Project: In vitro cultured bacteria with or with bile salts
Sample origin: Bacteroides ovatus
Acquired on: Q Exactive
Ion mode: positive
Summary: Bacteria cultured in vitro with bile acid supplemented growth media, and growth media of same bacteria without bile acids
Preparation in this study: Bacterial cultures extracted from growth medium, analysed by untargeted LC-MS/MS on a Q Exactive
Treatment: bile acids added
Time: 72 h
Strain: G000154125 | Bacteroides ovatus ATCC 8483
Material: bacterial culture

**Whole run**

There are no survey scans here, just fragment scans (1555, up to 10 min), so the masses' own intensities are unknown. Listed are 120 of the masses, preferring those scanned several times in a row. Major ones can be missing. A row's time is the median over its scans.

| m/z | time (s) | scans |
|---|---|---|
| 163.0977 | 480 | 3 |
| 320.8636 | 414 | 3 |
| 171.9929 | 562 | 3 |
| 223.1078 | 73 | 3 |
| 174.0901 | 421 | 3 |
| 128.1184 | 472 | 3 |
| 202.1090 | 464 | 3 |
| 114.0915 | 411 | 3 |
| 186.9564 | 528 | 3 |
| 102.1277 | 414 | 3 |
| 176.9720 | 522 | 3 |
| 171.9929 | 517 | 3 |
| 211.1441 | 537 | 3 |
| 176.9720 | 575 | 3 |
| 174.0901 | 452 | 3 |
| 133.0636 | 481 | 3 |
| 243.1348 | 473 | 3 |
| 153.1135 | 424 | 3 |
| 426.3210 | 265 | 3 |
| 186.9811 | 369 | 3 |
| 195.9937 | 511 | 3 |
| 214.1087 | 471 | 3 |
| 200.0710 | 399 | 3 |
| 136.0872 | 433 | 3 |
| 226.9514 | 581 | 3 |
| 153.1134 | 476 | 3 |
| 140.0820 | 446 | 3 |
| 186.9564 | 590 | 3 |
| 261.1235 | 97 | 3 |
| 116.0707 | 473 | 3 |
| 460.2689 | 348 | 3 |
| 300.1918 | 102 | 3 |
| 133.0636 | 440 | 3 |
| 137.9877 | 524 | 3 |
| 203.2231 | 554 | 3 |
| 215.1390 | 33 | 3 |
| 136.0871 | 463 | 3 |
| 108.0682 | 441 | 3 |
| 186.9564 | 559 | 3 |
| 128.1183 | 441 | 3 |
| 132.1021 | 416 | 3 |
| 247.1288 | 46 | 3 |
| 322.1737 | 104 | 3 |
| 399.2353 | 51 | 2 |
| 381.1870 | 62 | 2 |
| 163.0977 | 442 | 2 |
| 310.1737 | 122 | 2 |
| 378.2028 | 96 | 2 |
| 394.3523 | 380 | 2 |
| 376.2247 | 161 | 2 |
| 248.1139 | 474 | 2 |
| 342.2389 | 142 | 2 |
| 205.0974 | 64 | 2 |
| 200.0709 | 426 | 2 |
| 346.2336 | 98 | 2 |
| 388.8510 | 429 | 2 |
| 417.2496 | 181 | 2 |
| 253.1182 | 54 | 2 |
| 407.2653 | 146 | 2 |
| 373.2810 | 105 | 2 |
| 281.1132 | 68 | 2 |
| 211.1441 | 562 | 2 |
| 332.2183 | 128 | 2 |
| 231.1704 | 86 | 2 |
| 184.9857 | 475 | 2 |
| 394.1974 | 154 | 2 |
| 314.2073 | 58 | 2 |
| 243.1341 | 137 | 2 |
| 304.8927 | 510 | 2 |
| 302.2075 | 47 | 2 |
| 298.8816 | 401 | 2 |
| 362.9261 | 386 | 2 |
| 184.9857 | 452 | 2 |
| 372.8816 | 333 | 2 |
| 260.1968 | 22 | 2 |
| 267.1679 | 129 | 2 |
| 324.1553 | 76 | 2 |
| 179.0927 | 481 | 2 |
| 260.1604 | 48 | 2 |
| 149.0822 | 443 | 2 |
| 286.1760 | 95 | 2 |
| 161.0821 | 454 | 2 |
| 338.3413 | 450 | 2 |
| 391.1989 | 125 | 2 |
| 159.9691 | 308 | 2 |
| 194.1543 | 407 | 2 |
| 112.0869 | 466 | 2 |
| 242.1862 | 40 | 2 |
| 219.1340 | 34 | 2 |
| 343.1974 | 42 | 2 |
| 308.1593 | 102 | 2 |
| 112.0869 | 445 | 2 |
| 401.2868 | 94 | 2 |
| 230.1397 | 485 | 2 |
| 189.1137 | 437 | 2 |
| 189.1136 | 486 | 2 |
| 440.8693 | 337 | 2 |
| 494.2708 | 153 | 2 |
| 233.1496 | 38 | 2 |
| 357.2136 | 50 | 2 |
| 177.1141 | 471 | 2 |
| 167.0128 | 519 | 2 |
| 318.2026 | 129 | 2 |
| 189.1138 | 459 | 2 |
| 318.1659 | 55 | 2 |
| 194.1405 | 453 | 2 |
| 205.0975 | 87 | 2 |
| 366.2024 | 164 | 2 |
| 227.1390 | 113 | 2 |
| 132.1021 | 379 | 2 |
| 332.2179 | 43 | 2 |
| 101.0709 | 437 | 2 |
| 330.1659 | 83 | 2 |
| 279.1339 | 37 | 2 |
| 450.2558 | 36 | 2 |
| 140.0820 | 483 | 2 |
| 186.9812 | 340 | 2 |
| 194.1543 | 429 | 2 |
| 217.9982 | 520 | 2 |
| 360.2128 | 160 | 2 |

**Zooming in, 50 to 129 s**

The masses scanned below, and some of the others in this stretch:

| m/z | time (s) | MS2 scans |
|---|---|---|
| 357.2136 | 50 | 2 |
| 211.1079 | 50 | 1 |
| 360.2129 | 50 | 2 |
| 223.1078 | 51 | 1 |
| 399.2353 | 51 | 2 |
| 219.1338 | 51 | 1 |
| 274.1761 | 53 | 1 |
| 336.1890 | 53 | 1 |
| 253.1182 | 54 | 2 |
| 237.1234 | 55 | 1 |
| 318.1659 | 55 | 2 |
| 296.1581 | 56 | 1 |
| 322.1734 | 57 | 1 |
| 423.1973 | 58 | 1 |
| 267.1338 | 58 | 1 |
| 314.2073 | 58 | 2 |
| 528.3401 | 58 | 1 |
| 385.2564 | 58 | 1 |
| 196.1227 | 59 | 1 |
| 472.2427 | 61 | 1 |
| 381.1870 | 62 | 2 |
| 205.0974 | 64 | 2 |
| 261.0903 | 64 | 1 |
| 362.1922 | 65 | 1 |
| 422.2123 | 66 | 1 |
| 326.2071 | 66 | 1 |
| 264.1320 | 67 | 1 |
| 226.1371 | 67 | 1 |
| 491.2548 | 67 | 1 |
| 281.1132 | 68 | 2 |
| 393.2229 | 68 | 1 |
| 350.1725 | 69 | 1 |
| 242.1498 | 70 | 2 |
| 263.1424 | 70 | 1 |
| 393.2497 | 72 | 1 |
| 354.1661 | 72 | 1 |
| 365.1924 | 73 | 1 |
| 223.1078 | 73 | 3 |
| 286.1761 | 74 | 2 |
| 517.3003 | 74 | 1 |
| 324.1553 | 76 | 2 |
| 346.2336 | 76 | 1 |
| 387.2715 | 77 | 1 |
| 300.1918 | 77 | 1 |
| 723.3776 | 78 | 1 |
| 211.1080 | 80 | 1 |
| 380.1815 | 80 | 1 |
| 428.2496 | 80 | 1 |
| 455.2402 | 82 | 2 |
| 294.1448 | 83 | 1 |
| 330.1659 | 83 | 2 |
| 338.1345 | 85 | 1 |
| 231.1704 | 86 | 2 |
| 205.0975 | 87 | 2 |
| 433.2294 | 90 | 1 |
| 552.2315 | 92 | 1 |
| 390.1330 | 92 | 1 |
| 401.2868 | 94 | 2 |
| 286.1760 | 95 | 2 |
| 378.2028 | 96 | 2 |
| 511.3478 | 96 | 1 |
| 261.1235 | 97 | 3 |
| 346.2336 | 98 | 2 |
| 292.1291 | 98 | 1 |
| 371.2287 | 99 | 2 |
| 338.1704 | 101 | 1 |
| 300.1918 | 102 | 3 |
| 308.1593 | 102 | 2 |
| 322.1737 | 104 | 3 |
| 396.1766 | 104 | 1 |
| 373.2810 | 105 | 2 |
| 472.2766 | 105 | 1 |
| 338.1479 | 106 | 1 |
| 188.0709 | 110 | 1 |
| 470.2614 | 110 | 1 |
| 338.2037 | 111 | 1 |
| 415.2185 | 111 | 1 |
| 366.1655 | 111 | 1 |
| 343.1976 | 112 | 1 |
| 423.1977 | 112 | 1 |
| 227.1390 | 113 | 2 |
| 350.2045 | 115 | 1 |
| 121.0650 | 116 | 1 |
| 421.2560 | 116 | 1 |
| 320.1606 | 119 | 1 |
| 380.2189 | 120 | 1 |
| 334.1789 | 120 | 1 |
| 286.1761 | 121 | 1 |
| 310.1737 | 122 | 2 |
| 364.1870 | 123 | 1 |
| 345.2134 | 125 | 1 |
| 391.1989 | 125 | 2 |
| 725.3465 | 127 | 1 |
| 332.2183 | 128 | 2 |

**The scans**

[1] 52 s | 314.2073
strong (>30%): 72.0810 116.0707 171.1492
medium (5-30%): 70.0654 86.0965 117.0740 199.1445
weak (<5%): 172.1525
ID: [M+H]+ of C15H27N3O4; a weak lead is Val-Val-Pro, CC(C)C(N)C(=O)NC(C(=O)N1CCCC1C(=O)O)C(C)C or something close to it. Class: Carboxylic acids and derivatives.
Peak assignments:
- m/z 199.1445 C10H19N2O2+
- m/z 171.1492 C9H19N2O+
- m/z 116.0707 C5H10NO2+
- m/z 86.0965 C5H12N+
- m/z 72.0810 C4H10N+
- m/z 70.0654 C4H8N+

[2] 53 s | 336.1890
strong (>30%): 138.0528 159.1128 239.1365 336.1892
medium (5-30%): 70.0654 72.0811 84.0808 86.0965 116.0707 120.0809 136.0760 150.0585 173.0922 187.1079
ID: Appears at about the same time as scan 1, and together they fit one molecule, C15H27N3O4, as [M+H]+ there and [M+Na]+ here. [M+Na]+ of C15H27N3O4; a weak lead is Val-Val-Pro, CC(C)C(N)C(=O)NC(C(=O)N1CCCC1C(=O)O)C(C)C or something close to it.
Peak assignments:
- m/z 336.1892 C15H27N3NaO4+ precursor
- m/z 239.1365 C10H20N2NaO3+ (loss of C5H7NO)
- m/z 187.1079 C8H15N2O3+
- m/z 173.0922 C7H13N2O3+
- m/z 159.1128 C7H15N2O2+
- m/z 138.0528 C5H9NNaO2+
- m/z 136.0760 C8H10NO+
- m/z 120.0809 C8H10N+
- m/z 116.0707 C5H10NO2+
- m/z 86.0965 C5H12N+
- m/z 84.0808 C5H10N+
- m/z 72.0811 C4H10N+
- m/z 70.0654 C4H8N+
Candidates for C15H27N3O4 [M+Na]+, with the chance of each:
- Val-Val-Pro, CC(C)C(N)C(=O)NC(C(=O)N1CCCC1C(=O)O)C(C)C (0.35)
- something else (0.65)

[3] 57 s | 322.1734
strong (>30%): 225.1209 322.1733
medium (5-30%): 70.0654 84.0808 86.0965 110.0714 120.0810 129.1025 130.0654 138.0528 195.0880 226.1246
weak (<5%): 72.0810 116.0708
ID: C14H25N3NaO4+; most likely C14H25N3O4 as [M+Na]+. No structure assigned. Another ion of the same compound would help confirm this.
Peak assignments:
- m/z 322.1733 C14H25N3NaO4+ precursor
- m/z 225.1209 C9H18N2NaO3+ (loss of C5H7NO)
- m/z 138.0528 C5H9NNaO2+
- m/z 130.0654 C9H8N+
- m/z 129.1025 C6H13N2O+
- m/z 120.0810 C8H10N+
- m/z 116.0708 C5H10NO2+
- m/z 110.0714 C5H8N3+
- m/z 86.0965 C5H12N+
- m/z 84.0808 C5H10N+
- m/z 72.0810 C4H10N+
- m/z 70.0654 C4H8N+

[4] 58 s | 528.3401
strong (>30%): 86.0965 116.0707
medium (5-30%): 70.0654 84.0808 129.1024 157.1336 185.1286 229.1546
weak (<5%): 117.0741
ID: Low-mass fragments fit 157.1336 C8H17N2O+, 129.1024 C6H13N2O+, 116.0707 C5H10NO2+, 86.0965 C5H12N+, 84.0808 C5H10N+, 70.0654 C4H8N+.

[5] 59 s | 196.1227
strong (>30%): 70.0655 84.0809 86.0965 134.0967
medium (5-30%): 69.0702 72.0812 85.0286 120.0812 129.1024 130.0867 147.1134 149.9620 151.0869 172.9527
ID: Low-mass fragments fit 151.0869 C8H11N2O+, 134.0967 C9H12N+, 130.0867 C6H12NO2+, 129.1024 C6H13N2O+, 120.0812 C8H10N+, 86.0965 C5H12N+, 72.0812 C4H10N+.

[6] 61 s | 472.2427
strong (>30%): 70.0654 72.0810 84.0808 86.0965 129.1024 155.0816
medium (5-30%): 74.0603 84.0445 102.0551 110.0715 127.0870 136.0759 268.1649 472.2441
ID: C20H34N5O8+; most likely C20H33N5O8 as [M+H]+. No structure assigned.
Peak assignments:
- m/z 472.2441 C20H34N5O8+ precursor
- m/z 268.1649 C13H22N3O3+
- m/z 155.0816 C7H11N2O2+
- m/z 136.0759 C8H10NO+
- m/z 129.1024 C6H13N2O+
- m/z 127.0870 C6H11N2O+
- m/z 110.0715 C5H8N3+
- m/z 102.0551 C4H8NO2+
- m/z 86.0965 C5H12N+
- m/z 84.0808 C5H10N+
- m/z 84.0445 C4H6NO+
- m/z 74.0603 C3H8NO+
- m/z 72.0810 C4H10N+
- m/z 70.0654 C4H8N+

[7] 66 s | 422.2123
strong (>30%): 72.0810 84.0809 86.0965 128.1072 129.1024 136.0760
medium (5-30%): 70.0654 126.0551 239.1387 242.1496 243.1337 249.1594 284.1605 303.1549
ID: Best ion formula, uncertain: C17H32N3O9+. Another ion of the same compound would help confirm this.
Peak assignments:
- m/z 303.1549 C13H23N2O6+
- m/z 284.1605 C13H22N3O4+
- m/z 249.1594 C14H21N2O2+
- m/z 243.1337 C11H19N2O4+
- m/z 242.1496 C11H20N3O3+
- m/z 239.1387 C12H19N2O3+
- m/z 136.0760 C8H10NO+
- m/z 129.1024 C6H13N2O+
- m/z 128.1072 C7H14NO+
- m/z 126.0551 C6H8NO2+
- m/z 86.0965 C5H12N+
- m/z 84.0809 C5H10N+
- m/z 72.0810 C4H10N+
- m/z 70.0654 C4H8N+

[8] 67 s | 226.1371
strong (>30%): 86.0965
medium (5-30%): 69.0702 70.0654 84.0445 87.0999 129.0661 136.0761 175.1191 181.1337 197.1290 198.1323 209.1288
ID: Low-mass fragments fit 86.0965 C5H12N+, 70.0654 C4H8N+, 69.0702 C5H9+.

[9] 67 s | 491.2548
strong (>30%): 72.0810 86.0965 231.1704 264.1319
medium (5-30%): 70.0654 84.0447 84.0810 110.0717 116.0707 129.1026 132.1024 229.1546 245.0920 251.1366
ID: Low-mass fragments fit 132.1024 C6H14NO2+, 129.1026 C6H13N2O+, 116.0707 C5H10NO2+, 86.0965 C5H12N+, 84.0810 C5H10N+, 84.0447 C4H6NO+, 72.0810 C4H10N+, 70.0654 C4H8N+.

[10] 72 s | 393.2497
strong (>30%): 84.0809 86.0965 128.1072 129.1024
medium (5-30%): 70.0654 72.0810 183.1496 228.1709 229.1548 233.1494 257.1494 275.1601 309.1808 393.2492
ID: [M+H]+ of C20H32N4O4; a weak lead is Lys-Val-Phe, CC(C)C(NC(=O)C(N)CCCCN)C(=O)NC(Cc1ccccc1)C(=O)O or something close to it. Class: Polypeptides.
Peak assignments:
- m/z 393.2492 C20H33N4O4+ precursor
- m/z 309.1808 C16H25N2O4+ (loss of C4H8N2)
- m/z 257.1494 C12H21N2O4+
- m/z 233.1494 C10H21N2O4+
- m/z 229.1548 C11H21N2O3+
- m/z 228.1709 C11H22N3O2+
- m/z 183.1496 C10H19N2O+
- m/z 129.1024 C6H13N2O+
- m/z 128.1072 C7H14NO+
- m/z 86.0965 C5H12N+
- m/z 84.0809 C5H10N+
- m/z 72.0810 C4H10N+
- m/z 70.0654 C4H8N+
Candidates for C20H32N4O4 [M+H]+, with the chance of each:
- Lys-Val-Phe, CC(C)C(NC(=O)C(N)CCCCN)C(=O)NC(Cc1ccccc1)C(=O)O (0.16)
- something else (0.84)

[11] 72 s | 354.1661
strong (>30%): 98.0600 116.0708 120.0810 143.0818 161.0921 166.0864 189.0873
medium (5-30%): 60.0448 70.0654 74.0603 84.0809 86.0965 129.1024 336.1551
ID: Likely Ser-Thr-Phe, CC(O)C(NC(=O)C(N)CO)C(=O)NC(Cc1ccccc1)C(=O)O or a close isomer (C16H23N3O6, [M+H]+).
Peak assignments:
- m/z 336.1551 C16H22N3O5+ (loss of H2O)
- m/z 189.0873 C7H13N2O4+
- m/z 166.0864 C9H12NO2+
- m/z 161.0921 C6H13N2O3+
- m/z 143.0818 C6H11N2O2+
- m/z 129.1024 C6H13N2O+
- m/z 120.0810 C8H10N+
- m/z 116.0708 C5H10NO2+
- m/z 98.0600 C5H8NO+
- m/z 86.0965 C5H12N+
- m/z 84.0809 C5H10N+
- m/z 74.0603 C3H8NO+
- m/z 70.0654 C4H8N+
- m/z 60.0448 C2H6NO+

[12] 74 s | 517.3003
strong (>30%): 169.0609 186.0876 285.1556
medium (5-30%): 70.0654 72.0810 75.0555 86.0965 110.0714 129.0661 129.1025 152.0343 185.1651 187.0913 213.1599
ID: Low-mass fragments fit 169.0609 C7H9N2O3+, 129.1025 C6H13N2O+, 129.0661 C5H9N2O2+, 110.0714 C5H8N3+, 86.0965 C5H12N+, 75.0555 C2H7N2O+, 72.0810 C4H10N+, 70.0654 C4H8N+.

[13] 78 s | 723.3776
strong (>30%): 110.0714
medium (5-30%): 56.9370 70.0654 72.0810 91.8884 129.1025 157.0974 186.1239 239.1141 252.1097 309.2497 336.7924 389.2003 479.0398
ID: Low-mass fragments fit 157.0974 C7H13N2O2+, 129.1025 C6H13N2O+, 110.0714 C5H8N3+, 72.0810 C4H10N+, 70.0654 C4H8N+.

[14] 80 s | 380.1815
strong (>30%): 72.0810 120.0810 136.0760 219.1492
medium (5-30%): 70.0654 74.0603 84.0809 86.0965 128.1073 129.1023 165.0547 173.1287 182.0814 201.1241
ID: Likely Val-Phe-Asp, CC(C)C(N)C(=O)NC(Cc1ccccc1)C(=O)NC(CC(=O)O)C(=O)O or a close isomer (C18H25N3O6, [M+H]+).
Peak assignments:
- m/z 219.1492 C13H19N2O+
- m/z 201.1241 C9H17N2O3+
- m/z 182.0814 C9H12NO3+
- m/z 173.1287 C8H17N2O2+
- m/z 165.0547 C9H9O3+
- m/z 136.0760 C8H10NO+
- m/z 129.1023 C6H13N2O+
- m/z 128.1073 C7H14NO+
- m/z 120.0810 C8H10N+
- m/z 86.0965 C5H12N+
- m/z 84.0809 C5H10N+
- m/z 74.0603 C3H8NO+
- m/z 72.0810 C4H10N+
- m/z 70.0654 C4H8N+

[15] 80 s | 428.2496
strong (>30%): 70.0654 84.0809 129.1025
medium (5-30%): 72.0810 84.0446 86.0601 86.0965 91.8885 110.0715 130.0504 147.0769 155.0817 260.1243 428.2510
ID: Low-mass fragments fit 155.0817 C7H11N2O2+, 147.0769 C5H11N2O3+, 130.0504 C5H8NO3+, 129.1025 C6H13N2O+, 110.0715 C5H8N3+, 86.0965 C5H12N+, 86.0601 C4H8NO+, 84.0809 C5H10N+, 84.0446 C4H6NO+, 72.0810 C4H10N+, 70.0654 C4H8N+. Tentative formulas, best first: C19H34N5O6+ 0.17.

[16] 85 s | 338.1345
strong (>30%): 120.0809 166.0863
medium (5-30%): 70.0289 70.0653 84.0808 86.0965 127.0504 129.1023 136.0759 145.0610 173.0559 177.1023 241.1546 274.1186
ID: Likely Gly-Asp-Phe, NCC(=O)NC(CC(=O)O)C(=O)NC(Cc1ccccc1)C(=O)O or a close isomer (C15H19N3O6, [M+H]+). Class: Carboxylic acids and derivatives.
Peak assignments:
- m/z 274.1186 C14H16N3O3+ (loss of CH2O2 + H2O)
- m/z 177.1023 C10H13N2O+
- m/z 173.0559 C6H9N2O4+
- m/z 166.0863 C9H12NO2+
- m/z 145.0610 C5H9N2O3+
- m/z 136.0759 C8H10NO+
- m/z 129.1023 C6H13N2O+
- m/z 127.0504 C5H7N2O2+
- m/z 120.0809 C8H10N+
- m/z 86.0965 C5H12N+
- m/z 84.0808 C5H10N+
- m/z 70.0653 C4H8N+
- m/z 70.0289 C3H4NO+

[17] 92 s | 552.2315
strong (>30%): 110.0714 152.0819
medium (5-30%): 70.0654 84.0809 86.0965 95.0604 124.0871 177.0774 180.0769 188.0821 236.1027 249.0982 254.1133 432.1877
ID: Low-mass fragments fit 152.0819 C7H10N3O+, 124.0871 C6H10N3+, 110.0714 C5H8N3+, 95.0604 C5H7N2+, 86.0965 C5H12N+, 84.0809 C5H10N+, 70.0654 C4H8N+.

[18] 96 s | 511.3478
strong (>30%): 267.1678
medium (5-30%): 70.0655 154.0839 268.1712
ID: [2M+Na]+ of C12H24N2O3; a weak lead is Leucylleucine, CC(C)CC(N)C(=O)NC(CC(C)C)C(=O)O or something close to it. Another ion of the same compound would help confirm this.
Peak assignments:
- m/z 267.1678 C12H24N2NaO3+
- m/z 154.0839 C6H13NNaO2+
- m/z 70.0655 C4H8N+

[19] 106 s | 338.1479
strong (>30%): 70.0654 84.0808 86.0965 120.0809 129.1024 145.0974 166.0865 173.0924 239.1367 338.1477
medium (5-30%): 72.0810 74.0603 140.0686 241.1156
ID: C14H25KN3O4+; most likely C14H25N3O4 as [M+K]+. No structure assigned. Another ion of the same compound would help confirm this.
Peak assignments:
- m/z 338.1477 C14H25KN3O4+ precursor
- m/z 173.0924 C7H13N2O3+
- m/z 166.0865 C9H12NO2+
- m/z 145.0974 C6H13N2O2+
- m/z 129.1024 C6H13N2O+
- m/z 120.0809 C8H10N+
- m/z 86.0965 C5H12N+
- m/z 84.0808 C5H10N+
- m/z 74.0603 C3H8NO+
- m/z 72.0810 C4H10N+
- m/z 70.0654 C4H8N+

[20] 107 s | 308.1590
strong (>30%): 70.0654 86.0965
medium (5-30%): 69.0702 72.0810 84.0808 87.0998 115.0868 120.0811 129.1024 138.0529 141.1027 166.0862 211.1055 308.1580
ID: C13H23N3NaO4+; most likely C13H23N3O4 as [M+Na]+. No structure assigned.
Peak assignments:
- m/z 308.1580 C13H23N3NaO4+ precursor
- m/z 211.1055 C8H16N2NaO3+ (loss of C5H7NO)
- m/z 166.0862 C9H12NO2+
- m/z 141.1027 C7H13N2O+
- m/z 138.0529 C5H9NNaO2+
- m/z 129.1024 C6H13N2O+
- m/z 120.0811 C8H10N+
- m/z 115.0868 C5H11N2O+
- m/z 86.0965 C5H12N+
- m/z 84.0808 C5H10N+
- m/z 72.0810 C4H10N+
- m/z 70.0654 C4H8N+
- m/z 69.0702 C5H9+

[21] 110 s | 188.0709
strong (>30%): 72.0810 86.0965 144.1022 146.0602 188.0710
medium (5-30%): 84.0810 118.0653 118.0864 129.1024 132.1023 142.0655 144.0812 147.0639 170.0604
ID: Composition C11H10NO2+; not identified further. A better scan would help confirm this.

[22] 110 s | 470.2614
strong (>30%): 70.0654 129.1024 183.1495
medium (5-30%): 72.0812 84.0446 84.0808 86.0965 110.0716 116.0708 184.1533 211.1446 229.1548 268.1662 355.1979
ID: C21H36N5O7+; most likely C21H35N5O7 as [M+H]+. No structure assigned.
Peak assignments:
- m/z 355.1979 C16H27N4O5+
- m/z 268.1662 C13H22N3O3+
- m/z 229.1548 C11H21N2O3+
- m/z 211.1446 C11H19N2O2+
- m/z 183.1495 C10H19N2O+
- m/z 129.1024 C6H13N2O+
- m/z 116.0708 C5H10NO2+
- m/z 110.0716 C5H8N3+
- m/z 86.0965 C5H12N+
- m/z 84.0808 C5H10N+
- m/z 84.0446 C4H6NO+
- m/z 72.0812 C4H10N+
- m/z 70.0654 C4H8N+

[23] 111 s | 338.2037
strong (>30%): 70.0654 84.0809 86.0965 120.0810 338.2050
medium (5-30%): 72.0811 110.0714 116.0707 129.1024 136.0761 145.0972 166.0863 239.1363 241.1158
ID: Best ion formula, uncertain: C15H29N3NaO4+.
Peak assignments:
- m/z 338.2050 C15H29N3NaO4+ precursor
- m/z 241.1158 C9H18N2NaO4+ (loss of C6H11N)
- m/z 239.1363 C10H20N2NaO3+ (loss of C5H9NO)
- m/z 166.0863 C9H12NO2+
- m/z 145.0972 C6H13N2O2+
- m/z 136.0761 C8H10NO+
- m/z 129.1024 C6H13N2O+
- m/z 120.0810 C8H10N+
- m/z 116.0707 C5H10NO2+
- m/z 110.0714 C5H8N3+
- m/z 86.0965 C5H12N+
- m/z 84.0809 C5H10N+
- m/z 72.0811 C4H10N+
- m/z 70.0654 C4H8N+

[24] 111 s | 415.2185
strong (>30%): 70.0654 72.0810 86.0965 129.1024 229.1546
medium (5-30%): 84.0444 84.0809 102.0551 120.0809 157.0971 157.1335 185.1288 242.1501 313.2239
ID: C18H31N4O7+; most likely C18H30N4O7 as [M+H]+. No structure assigned.
Peak assignments:
- m/z 313.2239 C15H29N4O3+
- m/z 242.1501 C11H20N3O3+
- m/z 229.1546 C11H21N2O3+
- m/z 185.1288 C9H17N2O2+
- m/z 157.1335 C8H17N2O+
- m/z 157.0971 C7H13N2O2+
- m/z 129.1024 C6H13N2O+
- m/z 120.0809 C8H10N+
- m/z 102.0551 C4H8NO2+
- m/z 86.0965 C5H12N+
- m/z 84.0809 C5H10N+
- m/z 84.0444 C4H6NO+
- m/z 72.0810 C4H10N+
- m/z 70.0654 C4H8N+

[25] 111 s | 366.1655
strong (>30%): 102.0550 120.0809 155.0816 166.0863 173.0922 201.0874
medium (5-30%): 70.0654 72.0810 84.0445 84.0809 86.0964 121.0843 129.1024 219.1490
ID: [M+H]+ of C17H23N3O6; a weak lead is Glu-Ala-Phe, CC(NC(=O)C(N)CCC(=O)O)C(=O)NC(Cc1ccccc1)C(=O)O or something close to it.
Peak assignments:
- m/z 219.1490 C13H19N2O+
- m/z 201.0874 C8H13N2O4+
- m/z 173.0922 C7H13N2O3+
- m/z 166.0863 C9H12NO2+
- m/z 155.0816 C7H11N2O2+
- m/z 129.1024 C6H13N2O+
- m/z 120.0809 C8H10N+
- m/z 102.0550 C4H8NO2+
- m/z 86.0964 C5H12N+
- m/z 84.0809 C5H10N+
- m/z 84.0445 C4H6NO+
- m/z 72.0810 C4H10N+
- m/z 70.0654 C4H8N+
Candidates for C17H23N3O6 [M+H]+, with the chance of each:
- Glu-Ala-Phe, CC(NC(=O)C(N)CCC(=O)O)C(=O)NC(Cc1ccccc1)C(=O)O (0.42)
- something else (0.58)

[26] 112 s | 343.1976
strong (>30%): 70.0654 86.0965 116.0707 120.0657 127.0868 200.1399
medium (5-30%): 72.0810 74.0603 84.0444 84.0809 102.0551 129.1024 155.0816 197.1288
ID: C15H27N4O5+; most likely C15H26N4O5 as [M+H]+. No structure assigned. Class: Carboxylic acids and derivatives.
Peak assignments:
- m/z 200.1399 C9H18N3O2+
- m/z 197.1288 C10H17N2O2+
- m/z 155.0816 C7H11N2O2+
- m/z 129.1024 C6H13N2O+
- m/z 127.0868 C6H11N2O+
- m/z 120.0657 C4H10NO3+
- m/z 116.0707 C5H10NO2+
- m/z 102.0551 C4H8NO2+
- m/z 86.0965 C5H12N+
- m/z 84.0809 C5H10N+
- m/z 84.0444 C4H6NO+
- m/z 74.0603 C3H8NO+
- m/z 72.0810 C4H10N+
- m/z 70.0654 C4H8N+
Candidates for C15H26N4O5 [M+H]+, with the chance of each:
- Asn-Ile-Pro, CCC(C)C(NC(=O)C(N)CC(N)=O)C(=O)N1CCCC1C(=O)O (0.29)
- something else (0.71)

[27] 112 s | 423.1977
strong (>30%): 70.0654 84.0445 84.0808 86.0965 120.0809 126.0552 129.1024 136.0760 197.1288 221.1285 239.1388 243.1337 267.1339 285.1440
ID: C17H31N2O10+; most likely C17H30N2O10 as [M+H]+. No structure assigned.
Peak assignments:
- m/z 285.1440 C13H21N2O5+
- m/z 243.1337 C11H19N2O4+
- m/z 239.1388 C12H19N2O3+
- m/z 221.1285 C12H17N2O2+
- m/z 197.1288 C10H17N2O2+
- m/z 136.0760 C8H10NO+
- m/z 129.1024 C6H13N2O+
- m/z 126.0552 C6H8NO2+
- m/z 120.0809 C8H10N+
- m/z 86.0965 C5H12N+
- m/z 84.0808 C5H10N+
- m/z 84.0445 C4H6NO+
- m/z 70.0654 C4H8N+

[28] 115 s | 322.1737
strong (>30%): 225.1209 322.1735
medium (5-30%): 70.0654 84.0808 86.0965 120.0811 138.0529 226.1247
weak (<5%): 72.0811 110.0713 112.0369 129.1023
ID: Appears at about the same time as scan 19, and together they fit one molecule, C14H25N3O4, as [M+K]+ there and [M+Na]+ here. The ion is then C14H25N3NaO4+.
Peak assignments:
- m/z 322.1735 C14H25N3NaO4+ precursor
- m/z 225.1209 C9H18N2NaO3+ (loss of C5H7NO)
- m/z 138.0529 C5H9NNaO2+
- m/z 129.1023 C6H13N2O+
- m/z 120.0811 C8H10N+
- m/z 112.0369 C3H7NNaO2+
- m/z 110.0713 C5H8N3+
- m/z 86.0965 C5H12N+
- m/z 84.0808 C5H10N+
- m/z 72.0811 C4H10N+
- m/z 70.0654 C4H8N+
Candidates for C14H25N3O4 [M+Na]+, with the chance of each:
- Leu-Ala-Pro, CC(C)CC(N)C(=O)NC(C)C(=O)N1CCCC1C(=O)O (0.16)
- Ile-Ala-Pro, CCC(C)C(N)C(=O)NC(C)C(=O)N1CCCC1C(=O)O (0.15)
- something else (0.69)

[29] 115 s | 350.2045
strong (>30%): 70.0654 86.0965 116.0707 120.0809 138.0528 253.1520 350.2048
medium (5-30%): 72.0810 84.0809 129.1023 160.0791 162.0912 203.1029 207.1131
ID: C16H29N3NaO4+; most likely C16H29N3O4 as [M+Na]+. No structure assigned.
Peak assignments:
- m/z 350.2048 C16H29N3NaO4+ precursor
- m/z 253.1520 C11H22N2NaO3+ (loss of C5H7NO)
- m/z 207.1131 C11H15N2O2+
- m/z 203.1029 C8H15N2O4+
- m/z 162.0912 C10H12NO+
- m/z 138.0528 C5H9NNaO2+
- m/z 129.1023 C6H13N2O+
- m/z 120.0809 C8H10N+
- m/z 116.0707 C5H10NO2+
- m/z 86.0965 C5H12N+
- m/z 84.0809 C5H10N+
- m/z 72.0810 C4H10N+
- m/z 70.0654 C4H8N+

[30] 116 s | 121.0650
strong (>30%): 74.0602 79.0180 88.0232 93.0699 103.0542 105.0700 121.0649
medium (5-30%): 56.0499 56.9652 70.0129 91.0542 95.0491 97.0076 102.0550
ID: Composition C8H9O+; not identified further.
Peak assignments:
- m/z 121.0649 C8H9O+ precursor
- m/z 103.0542 C8H7+ (loss of H2O)
- m/z 95.0491 C6H7O+ (loss of C2H2)
- m/z 93.0699 C7H9+ (loss of CO)
- m/z 91.0542 C7H7+ (loss of CH2O)
- m/z 79.0180 C5H3O+ (loss of C3H6)

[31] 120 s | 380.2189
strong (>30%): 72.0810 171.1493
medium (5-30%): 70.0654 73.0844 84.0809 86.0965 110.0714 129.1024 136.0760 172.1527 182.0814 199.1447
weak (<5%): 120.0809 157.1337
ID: [M+H]+ of C19H29N3O5; a weak lead is Val-Val-Tyr, CC(C)C(N)C(=O)NC(C(=O)NC(Cc1ccc(O)cc1)C(=O)O)C(C)C or something close to it.
Peak assignments:
- m/z 199.1447 C10H19N2O2+
- m/z 182.0814 C9H12NO3+
- m/z 171.1493 C9H19N2O+
- m/z 157.1337 C8H17N2O+
- m/z 136.0760 C8H10NO+
- m/z 129.1024 C6H13N2O+
- m/z 120.0809 C8H10N+
- m/z 110.0714 C5H8N3+
- m/z 86.0965 C5H12N+
- m/z 84.0809 C5H10N+
- m/z 72.0810 C4H10N+
- m/z 70.0654 C4H8N+

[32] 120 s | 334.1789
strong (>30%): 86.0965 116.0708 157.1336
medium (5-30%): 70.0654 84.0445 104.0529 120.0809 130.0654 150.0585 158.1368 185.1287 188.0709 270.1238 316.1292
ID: C14H28N3O4S+; most likely C14H27N3O4S as [M+H]+. No structure assigned. A better scan would help confirm this.
Peak assignments:
- m/z 185.1287 C9H17N2O2+
- m/z 157.1336 C8H17N2O+
- m/z 150.0585 C5H12NO2S+
- m/z 130.0654 C9H8N+
- m/z 120.0809 C8H10N+
- m/z 116.0708 C5H10NO2+
- m/z 104.0529 C4H10NS+
- m/z 86.0965 C5H12N+
- m/z 84.0445 C4H6NO+
- m/z 70.0654 C4H8N+
Candidates for C14H27N3O4S [M+H]+, with the chance of each:
- Ala-Ile-Met, CCC(C)C(NC(=O)C(C)N)C(=O)NC(CCSC)C(=O)O (0.29)
- Ala-Leu-Met, CSCCC(NC(=O)C(CC(C)C)NC(=O)C(C)N)C(=O)O (0.07)
- something else (0.64)

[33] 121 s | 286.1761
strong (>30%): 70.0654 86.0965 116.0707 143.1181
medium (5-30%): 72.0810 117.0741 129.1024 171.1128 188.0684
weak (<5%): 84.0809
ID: [M+H]+ of C13H23N3O4; a weak lead is Ala-Val-Pro, CC(N)C(=O)NC(C(=O)N1CCCC1C(=O)O)C(C)C or something close to it.
Peak assignments:
- m/z 171.1128 C8H15N2O2+
- m/z 143.1181 C7H15N2O+
- m/z 129.1024 C6H13N2O+
- m/z 116.0707 C5H10NO2+
- m/z 86.0965 C5H12N+
- m/z 84.0809 C5H10N+
- m/z 72.0810 C4H10N+
- m/z 70.0654 C4H8N+
Candidates for C13H23N3O4 [M+H]+, with the chance of each:
- Ala-Val-Pro, CC(N)C(=O)NC(C(=O)N1CCCC1C(=O)O)C(C)C (0.32)
- Val-Ala-Pro, CC(NC(=O)C(N)C(C)C)C(=O)N1CCCC1C(=O)O (0.04)
- CC(C)CC(N)C(=O)NCC(=O)N1CCCC1C(=O)O (0.04)
- something else (0.60)

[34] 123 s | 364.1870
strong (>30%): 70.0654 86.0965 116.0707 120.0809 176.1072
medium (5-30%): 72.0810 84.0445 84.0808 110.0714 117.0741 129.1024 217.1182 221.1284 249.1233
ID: Likely Phe-Thr-Pro, CC(O)C(NC(=O)C(N)Cc1ccccc1)C(=O)N1CCCC1C(=O)O or a close isomer (C18H25N3O5, [M+H]+). Class: Carboxylic acids and derivatives.
Peak assignments:
- m/z 249.1233 C13H17N2O3+
- m/z 221.1284 C12H17N2O2+
- m/z 217.1182 C9H17N2O4+
- m/z 176.1072 C11H14NO+
- m/z 129.1024 C6H13N2O+
- m/z 120.0809 C8H10N+
- m/z 116.0707 C5H10NO2+
- m/z 110.0714 C5H8N3+
- m/z 86.0965 C5H12N+
- m/z 84.0808 C5H10N+
- m/z 84.0445 C4H6NO+
- m/z 72.0810 C4H10N+
- m/z 70.0654 C4H8N+

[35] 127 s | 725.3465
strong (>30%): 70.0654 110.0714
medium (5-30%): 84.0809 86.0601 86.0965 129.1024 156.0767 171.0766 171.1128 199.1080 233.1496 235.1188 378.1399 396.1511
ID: Low-mass fragments fit 171.1128 C8H15N2O2+, 171.0766 C7H11N2O3+, 156.0767 C6H10N3O2+, 129.1024 C6H13N2O+, 110.0714 C5H8N3+, 86.0965 C5H12N+, 86.0601 C4H8NO+, 84.0809 C5H10N+, 70.0654 C4H8N+.

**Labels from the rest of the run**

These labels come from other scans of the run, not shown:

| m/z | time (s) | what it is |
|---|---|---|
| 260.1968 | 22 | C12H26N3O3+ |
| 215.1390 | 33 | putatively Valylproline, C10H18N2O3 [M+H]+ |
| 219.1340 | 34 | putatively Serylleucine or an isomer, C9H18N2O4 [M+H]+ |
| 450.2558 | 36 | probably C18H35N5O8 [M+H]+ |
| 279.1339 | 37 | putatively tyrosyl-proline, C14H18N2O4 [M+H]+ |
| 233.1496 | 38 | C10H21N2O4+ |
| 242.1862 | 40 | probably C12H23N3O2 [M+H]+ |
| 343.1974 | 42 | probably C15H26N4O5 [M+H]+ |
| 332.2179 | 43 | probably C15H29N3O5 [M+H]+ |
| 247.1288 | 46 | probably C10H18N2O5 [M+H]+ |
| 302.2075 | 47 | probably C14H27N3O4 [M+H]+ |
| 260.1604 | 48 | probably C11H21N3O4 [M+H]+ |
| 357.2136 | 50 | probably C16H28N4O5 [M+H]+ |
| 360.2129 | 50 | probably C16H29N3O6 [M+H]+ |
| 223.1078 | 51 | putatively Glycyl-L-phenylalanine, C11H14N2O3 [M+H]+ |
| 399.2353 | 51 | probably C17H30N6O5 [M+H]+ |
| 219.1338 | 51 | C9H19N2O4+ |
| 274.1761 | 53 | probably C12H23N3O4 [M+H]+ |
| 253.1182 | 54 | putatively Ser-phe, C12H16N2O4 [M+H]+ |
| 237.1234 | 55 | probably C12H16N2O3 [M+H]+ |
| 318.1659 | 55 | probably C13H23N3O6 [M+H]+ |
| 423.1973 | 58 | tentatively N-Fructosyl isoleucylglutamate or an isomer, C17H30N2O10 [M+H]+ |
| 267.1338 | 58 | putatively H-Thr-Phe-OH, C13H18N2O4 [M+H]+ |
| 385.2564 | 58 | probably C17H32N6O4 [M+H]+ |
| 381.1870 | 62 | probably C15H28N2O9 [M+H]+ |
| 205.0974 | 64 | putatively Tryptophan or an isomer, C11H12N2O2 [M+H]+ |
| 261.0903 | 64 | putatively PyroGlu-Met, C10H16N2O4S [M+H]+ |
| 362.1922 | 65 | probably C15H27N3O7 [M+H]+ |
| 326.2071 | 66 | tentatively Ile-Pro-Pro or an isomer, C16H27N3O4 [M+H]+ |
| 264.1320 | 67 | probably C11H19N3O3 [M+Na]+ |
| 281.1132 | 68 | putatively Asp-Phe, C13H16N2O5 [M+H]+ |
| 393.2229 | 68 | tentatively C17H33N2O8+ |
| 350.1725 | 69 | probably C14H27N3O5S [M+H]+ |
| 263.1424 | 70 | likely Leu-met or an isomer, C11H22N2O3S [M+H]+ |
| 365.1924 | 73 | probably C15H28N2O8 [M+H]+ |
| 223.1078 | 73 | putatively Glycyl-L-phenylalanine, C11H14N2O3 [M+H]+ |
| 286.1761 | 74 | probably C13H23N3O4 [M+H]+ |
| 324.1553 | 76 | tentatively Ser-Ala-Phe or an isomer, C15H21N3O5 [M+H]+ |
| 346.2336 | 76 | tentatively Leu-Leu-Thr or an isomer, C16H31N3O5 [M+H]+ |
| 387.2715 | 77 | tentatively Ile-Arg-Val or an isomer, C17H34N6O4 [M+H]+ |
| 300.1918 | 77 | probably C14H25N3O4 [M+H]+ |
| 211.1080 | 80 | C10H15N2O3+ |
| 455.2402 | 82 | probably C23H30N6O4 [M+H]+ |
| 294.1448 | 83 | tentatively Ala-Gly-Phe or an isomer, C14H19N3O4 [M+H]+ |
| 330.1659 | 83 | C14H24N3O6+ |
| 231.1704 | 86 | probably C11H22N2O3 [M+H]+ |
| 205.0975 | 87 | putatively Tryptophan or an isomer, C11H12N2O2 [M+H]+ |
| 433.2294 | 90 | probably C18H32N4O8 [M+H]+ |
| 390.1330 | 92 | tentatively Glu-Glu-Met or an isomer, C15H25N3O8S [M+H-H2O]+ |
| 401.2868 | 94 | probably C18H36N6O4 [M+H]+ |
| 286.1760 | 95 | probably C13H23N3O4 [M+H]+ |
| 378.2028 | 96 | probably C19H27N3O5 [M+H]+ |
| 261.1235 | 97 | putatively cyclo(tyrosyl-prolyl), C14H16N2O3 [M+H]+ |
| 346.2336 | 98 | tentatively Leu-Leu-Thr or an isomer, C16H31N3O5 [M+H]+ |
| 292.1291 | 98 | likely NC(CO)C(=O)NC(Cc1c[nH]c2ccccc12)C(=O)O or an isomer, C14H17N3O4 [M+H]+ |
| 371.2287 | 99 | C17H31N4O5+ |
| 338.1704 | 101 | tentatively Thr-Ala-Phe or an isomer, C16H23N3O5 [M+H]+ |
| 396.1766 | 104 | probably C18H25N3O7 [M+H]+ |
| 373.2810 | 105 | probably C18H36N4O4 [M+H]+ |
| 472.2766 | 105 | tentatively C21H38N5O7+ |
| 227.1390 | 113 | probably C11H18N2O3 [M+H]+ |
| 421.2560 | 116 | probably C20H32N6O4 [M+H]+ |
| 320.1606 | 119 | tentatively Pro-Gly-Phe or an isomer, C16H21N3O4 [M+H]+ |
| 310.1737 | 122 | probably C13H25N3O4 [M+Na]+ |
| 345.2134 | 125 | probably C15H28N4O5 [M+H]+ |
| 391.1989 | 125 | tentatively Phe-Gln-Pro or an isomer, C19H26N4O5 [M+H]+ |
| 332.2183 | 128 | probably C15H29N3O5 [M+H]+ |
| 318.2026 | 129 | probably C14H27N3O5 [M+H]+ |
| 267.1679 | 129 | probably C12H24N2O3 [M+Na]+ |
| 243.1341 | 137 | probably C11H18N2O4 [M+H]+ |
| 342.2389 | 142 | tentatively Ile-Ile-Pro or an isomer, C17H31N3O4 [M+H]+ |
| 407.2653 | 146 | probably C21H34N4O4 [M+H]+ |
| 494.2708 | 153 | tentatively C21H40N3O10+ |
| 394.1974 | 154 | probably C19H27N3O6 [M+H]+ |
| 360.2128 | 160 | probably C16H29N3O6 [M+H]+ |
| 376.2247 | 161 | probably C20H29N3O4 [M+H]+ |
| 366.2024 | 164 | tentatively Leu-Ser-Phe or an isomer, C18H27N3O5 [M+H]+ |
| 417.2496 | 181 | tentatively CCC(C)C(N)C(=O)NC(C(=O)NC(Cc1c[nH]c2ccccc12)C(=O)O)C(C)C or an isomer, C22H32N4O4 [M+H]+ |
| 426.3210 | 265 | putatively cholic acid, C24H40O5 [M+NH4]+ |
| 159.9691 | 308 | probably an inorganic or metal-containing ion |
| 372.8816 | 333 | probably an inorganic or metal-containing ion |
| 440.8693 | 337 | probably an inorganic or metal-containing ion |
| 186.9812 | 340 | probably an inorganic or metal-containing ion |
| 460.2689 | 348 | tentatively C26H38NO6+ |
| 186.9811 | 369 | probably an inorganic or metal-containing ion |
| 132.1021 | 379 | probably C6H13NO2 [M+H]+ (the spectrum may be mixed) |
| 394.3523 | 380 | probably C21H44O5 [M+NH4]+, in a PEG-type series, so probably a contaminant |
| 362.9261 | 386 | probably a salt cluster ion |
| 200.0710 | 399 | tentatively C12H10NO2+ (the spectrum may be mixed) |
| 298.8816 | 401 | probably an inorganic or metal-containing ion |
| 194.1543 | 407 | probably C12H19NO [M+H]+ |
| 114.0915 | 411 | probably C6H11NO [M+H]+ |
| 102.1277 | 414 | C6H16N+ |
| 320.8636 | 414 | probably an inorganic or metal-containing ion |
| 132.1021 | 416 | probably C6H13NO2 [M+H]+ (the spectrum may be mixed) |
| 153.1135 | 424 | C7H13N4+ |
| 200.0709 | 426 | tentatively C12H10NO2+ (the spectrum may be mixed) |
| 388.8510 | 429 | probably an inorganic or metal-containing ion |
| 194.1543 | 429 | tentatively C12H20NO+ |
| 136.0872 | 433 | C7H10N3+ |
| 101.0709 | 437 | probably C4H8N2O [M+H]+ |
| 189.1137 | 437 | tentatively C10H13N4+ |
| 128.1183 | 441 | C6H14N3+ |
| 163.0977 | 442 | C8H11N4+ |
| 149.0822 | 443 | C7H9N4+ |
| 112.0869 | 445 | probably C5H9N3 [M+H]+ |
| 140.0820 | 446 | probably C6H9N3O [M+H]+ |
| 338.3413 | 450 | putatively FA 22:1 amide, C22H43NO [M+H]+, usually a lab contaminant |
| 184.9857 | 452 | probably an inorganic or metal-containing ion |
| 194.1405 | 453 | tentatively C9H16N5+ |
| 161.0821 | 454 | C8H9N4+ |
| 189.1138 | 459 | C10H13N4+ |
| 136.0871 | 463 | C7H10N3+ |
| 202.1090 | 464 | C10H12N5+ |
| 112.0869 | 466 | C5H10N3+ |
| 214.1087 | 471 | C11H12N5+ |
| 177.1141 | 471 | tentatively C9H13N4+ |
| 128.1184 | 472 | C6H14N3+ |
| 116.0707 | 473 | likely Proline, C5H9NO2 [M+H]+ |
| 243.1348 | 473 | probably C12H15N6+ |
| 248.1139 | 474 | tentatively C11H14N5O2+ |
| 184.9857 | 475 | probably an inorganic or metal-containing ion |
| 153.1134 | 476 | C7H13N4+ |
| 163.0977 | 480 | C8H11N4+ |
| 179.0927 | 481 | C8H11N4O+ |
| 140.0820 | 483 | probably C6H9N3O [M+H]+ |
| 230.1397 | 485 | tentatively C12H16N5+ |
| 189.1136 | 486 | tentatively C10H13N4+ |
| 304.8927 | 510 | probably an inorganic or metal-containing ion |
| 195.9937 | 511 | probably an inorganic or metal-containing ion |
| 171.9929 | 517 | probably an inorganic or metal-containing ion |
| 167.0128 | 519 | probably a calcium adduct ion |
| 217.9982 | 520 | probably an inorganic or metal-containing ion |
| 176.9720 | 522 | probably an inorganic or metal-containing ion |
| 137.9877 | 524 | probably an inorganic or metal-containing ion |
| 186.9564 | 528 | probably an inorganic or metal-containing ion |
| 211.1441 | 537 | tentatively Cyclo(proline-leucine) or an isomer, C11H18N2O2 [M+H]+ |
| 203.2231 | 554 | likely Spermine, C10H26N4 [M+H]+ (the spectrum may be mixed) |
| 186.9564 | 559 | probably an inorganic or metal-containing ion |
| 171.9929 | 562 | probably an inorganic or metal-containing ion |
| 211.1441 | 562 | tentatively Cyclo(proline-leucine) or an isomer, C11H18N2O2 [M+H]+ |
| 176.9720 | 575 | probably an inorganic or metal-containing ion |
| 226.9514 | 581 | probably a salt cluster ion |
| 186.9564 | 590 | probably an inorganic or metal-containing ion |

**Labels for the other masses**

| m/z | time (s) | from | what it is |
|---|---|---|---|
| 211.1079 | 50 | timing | probably [M+H-2H2O]+ of the molecule that gives 247.1288 (C10H18N2O5) |
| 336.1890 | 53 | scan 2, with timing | probably [M+Na]+ of the molecule that gives 314.2073 (tentatively Val-Val-Pro or an isomer) |
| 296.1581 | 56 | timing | probably [M+Na]+ of the molecule that gives 274.1761 (C12H23N3O4) |
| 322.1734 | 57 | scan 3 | probably C14H25N3O4 [M+Na]+ |
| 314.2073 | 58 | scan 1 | tentatively Val-Val-Pro or an isomer, C15H27N3O4 [M+H]+ |
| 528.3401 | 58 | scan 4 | no label |
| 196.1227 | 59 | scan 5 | no label |
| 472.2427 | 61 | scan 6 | probably C20H33N5O8 [M+H]+ |
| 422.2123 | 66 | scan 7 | tentatively C17H32N3O9+ |
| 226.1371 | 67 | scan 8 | no label |
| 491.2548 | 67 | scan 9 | no label |
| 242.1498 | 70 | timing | probably [M+H]+ of the molecule that gives 264.1320 (C11H19N3O3) |
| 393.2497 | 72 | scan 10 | tentatively Lys-Val-Phe or an isomer, C20H32N4O4 [M+H]+ |
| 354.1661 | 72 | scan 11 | likely Ser-Thr-Phe or an isomer, C16H23N3O6 [M+H]+ |
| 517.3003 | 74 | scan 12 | no label |
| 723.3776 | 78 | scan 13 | no label |
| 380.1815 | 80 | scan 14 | likely Val-Phe-Asp or an isomer, C18H25N3O6 [M+H]+ |
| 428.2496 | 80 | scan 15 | no label |
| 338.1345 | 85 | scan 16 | likely Gly-Asp-Phe or an isomer, C15H19N3O6 [M+H]+ |
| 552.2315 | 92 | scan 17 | no label |
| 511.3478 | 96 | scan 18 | tentatively Leucylleucine or an isomer, C12H24N2O3 [2M+Na]+ |
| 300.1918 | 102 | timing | probably [M+H]+ of the molecule that gives 322.1737 (C14H25N3O4) |
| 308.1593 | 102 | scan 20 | probably C13H23N3O4 [M+Na]+ |
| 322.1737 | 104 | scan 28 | probably C14H25N3O4 [M+Na]+ |
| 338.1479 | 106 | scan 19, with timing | probably [M+K]+ of the molecule that gives 322.1737 (C14H25N3O4) |
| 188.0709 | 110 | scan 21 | probably C11H10NO2+ |
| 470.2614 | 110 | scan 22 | probably C21H35N5O7 [M+H]+ |
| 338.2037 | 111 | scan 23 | tentatively C15H29N3NaO4+ |
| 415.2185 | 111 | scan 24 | probably C18H30N4O7 [M+H]+ |
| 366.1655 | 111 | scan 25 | tentatively Glu-Ala-Phe or an isomer, C17H23N3O6 [M+H]+ |
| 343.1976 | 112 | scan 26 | probably C15H26N4O5 [M+H]+ |
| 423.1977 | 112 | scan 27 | probably C17H30N2O10 [M+H]+ |
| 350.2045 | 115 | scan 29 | probably C16H29N3O4 [M+Na]+ |
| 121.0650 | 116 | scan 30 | C8H9O+ |
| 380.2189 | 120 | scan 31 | tentatively Val-Val-Tyr or an isomer, C19H29N3O5 [M+H]+ |
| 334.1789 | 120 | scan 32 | probably C14H27N3O4S [M+H]+ |
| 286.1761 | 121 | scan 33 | tentatively Ala-Val-Pro or an isomer, C13H23N3O4 [M+H]+ |
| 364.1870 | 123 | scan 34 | likely Phe-Thr-Pro or an isomer, C18H25N3O5 [M+H]+ |
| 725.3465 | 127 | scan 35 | no label |
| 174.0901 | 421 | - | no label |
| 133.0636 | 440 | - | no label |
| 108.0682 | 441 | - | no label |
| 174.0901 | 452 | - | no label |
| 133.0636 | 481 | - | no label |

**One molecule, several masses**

- At 46 s, 2 masses probably come from one molecule, C10H18N2O5: 247.1288 [M+H]+ and 211.1079 [M+H-2H2O]+.
- At 53 s, 2 masses probably come from one molecule, C12H23N3O4: 274.1761 [M+H]+ and 296.1581 [M+Na]+.
- At 58 s, 2 masses probably come from one molecule, tentatively Val-Val-Pro or an isomer (C15H27N3O4): 314.2073 [M+H]+ and 336.1890 [M+Na]+.
- At 67 s, 2 masses probably come from one molecule, C11H19N3O3: 264.1320 [M+Na]+ and 242.1498 [M+H]+.
- At 104 s, 3 masses probably come from one molecule, C14H25N3O4: 322.1737 [M+Na]+, 300.1918 [M+H]+ and 338.1479 [M+K]+.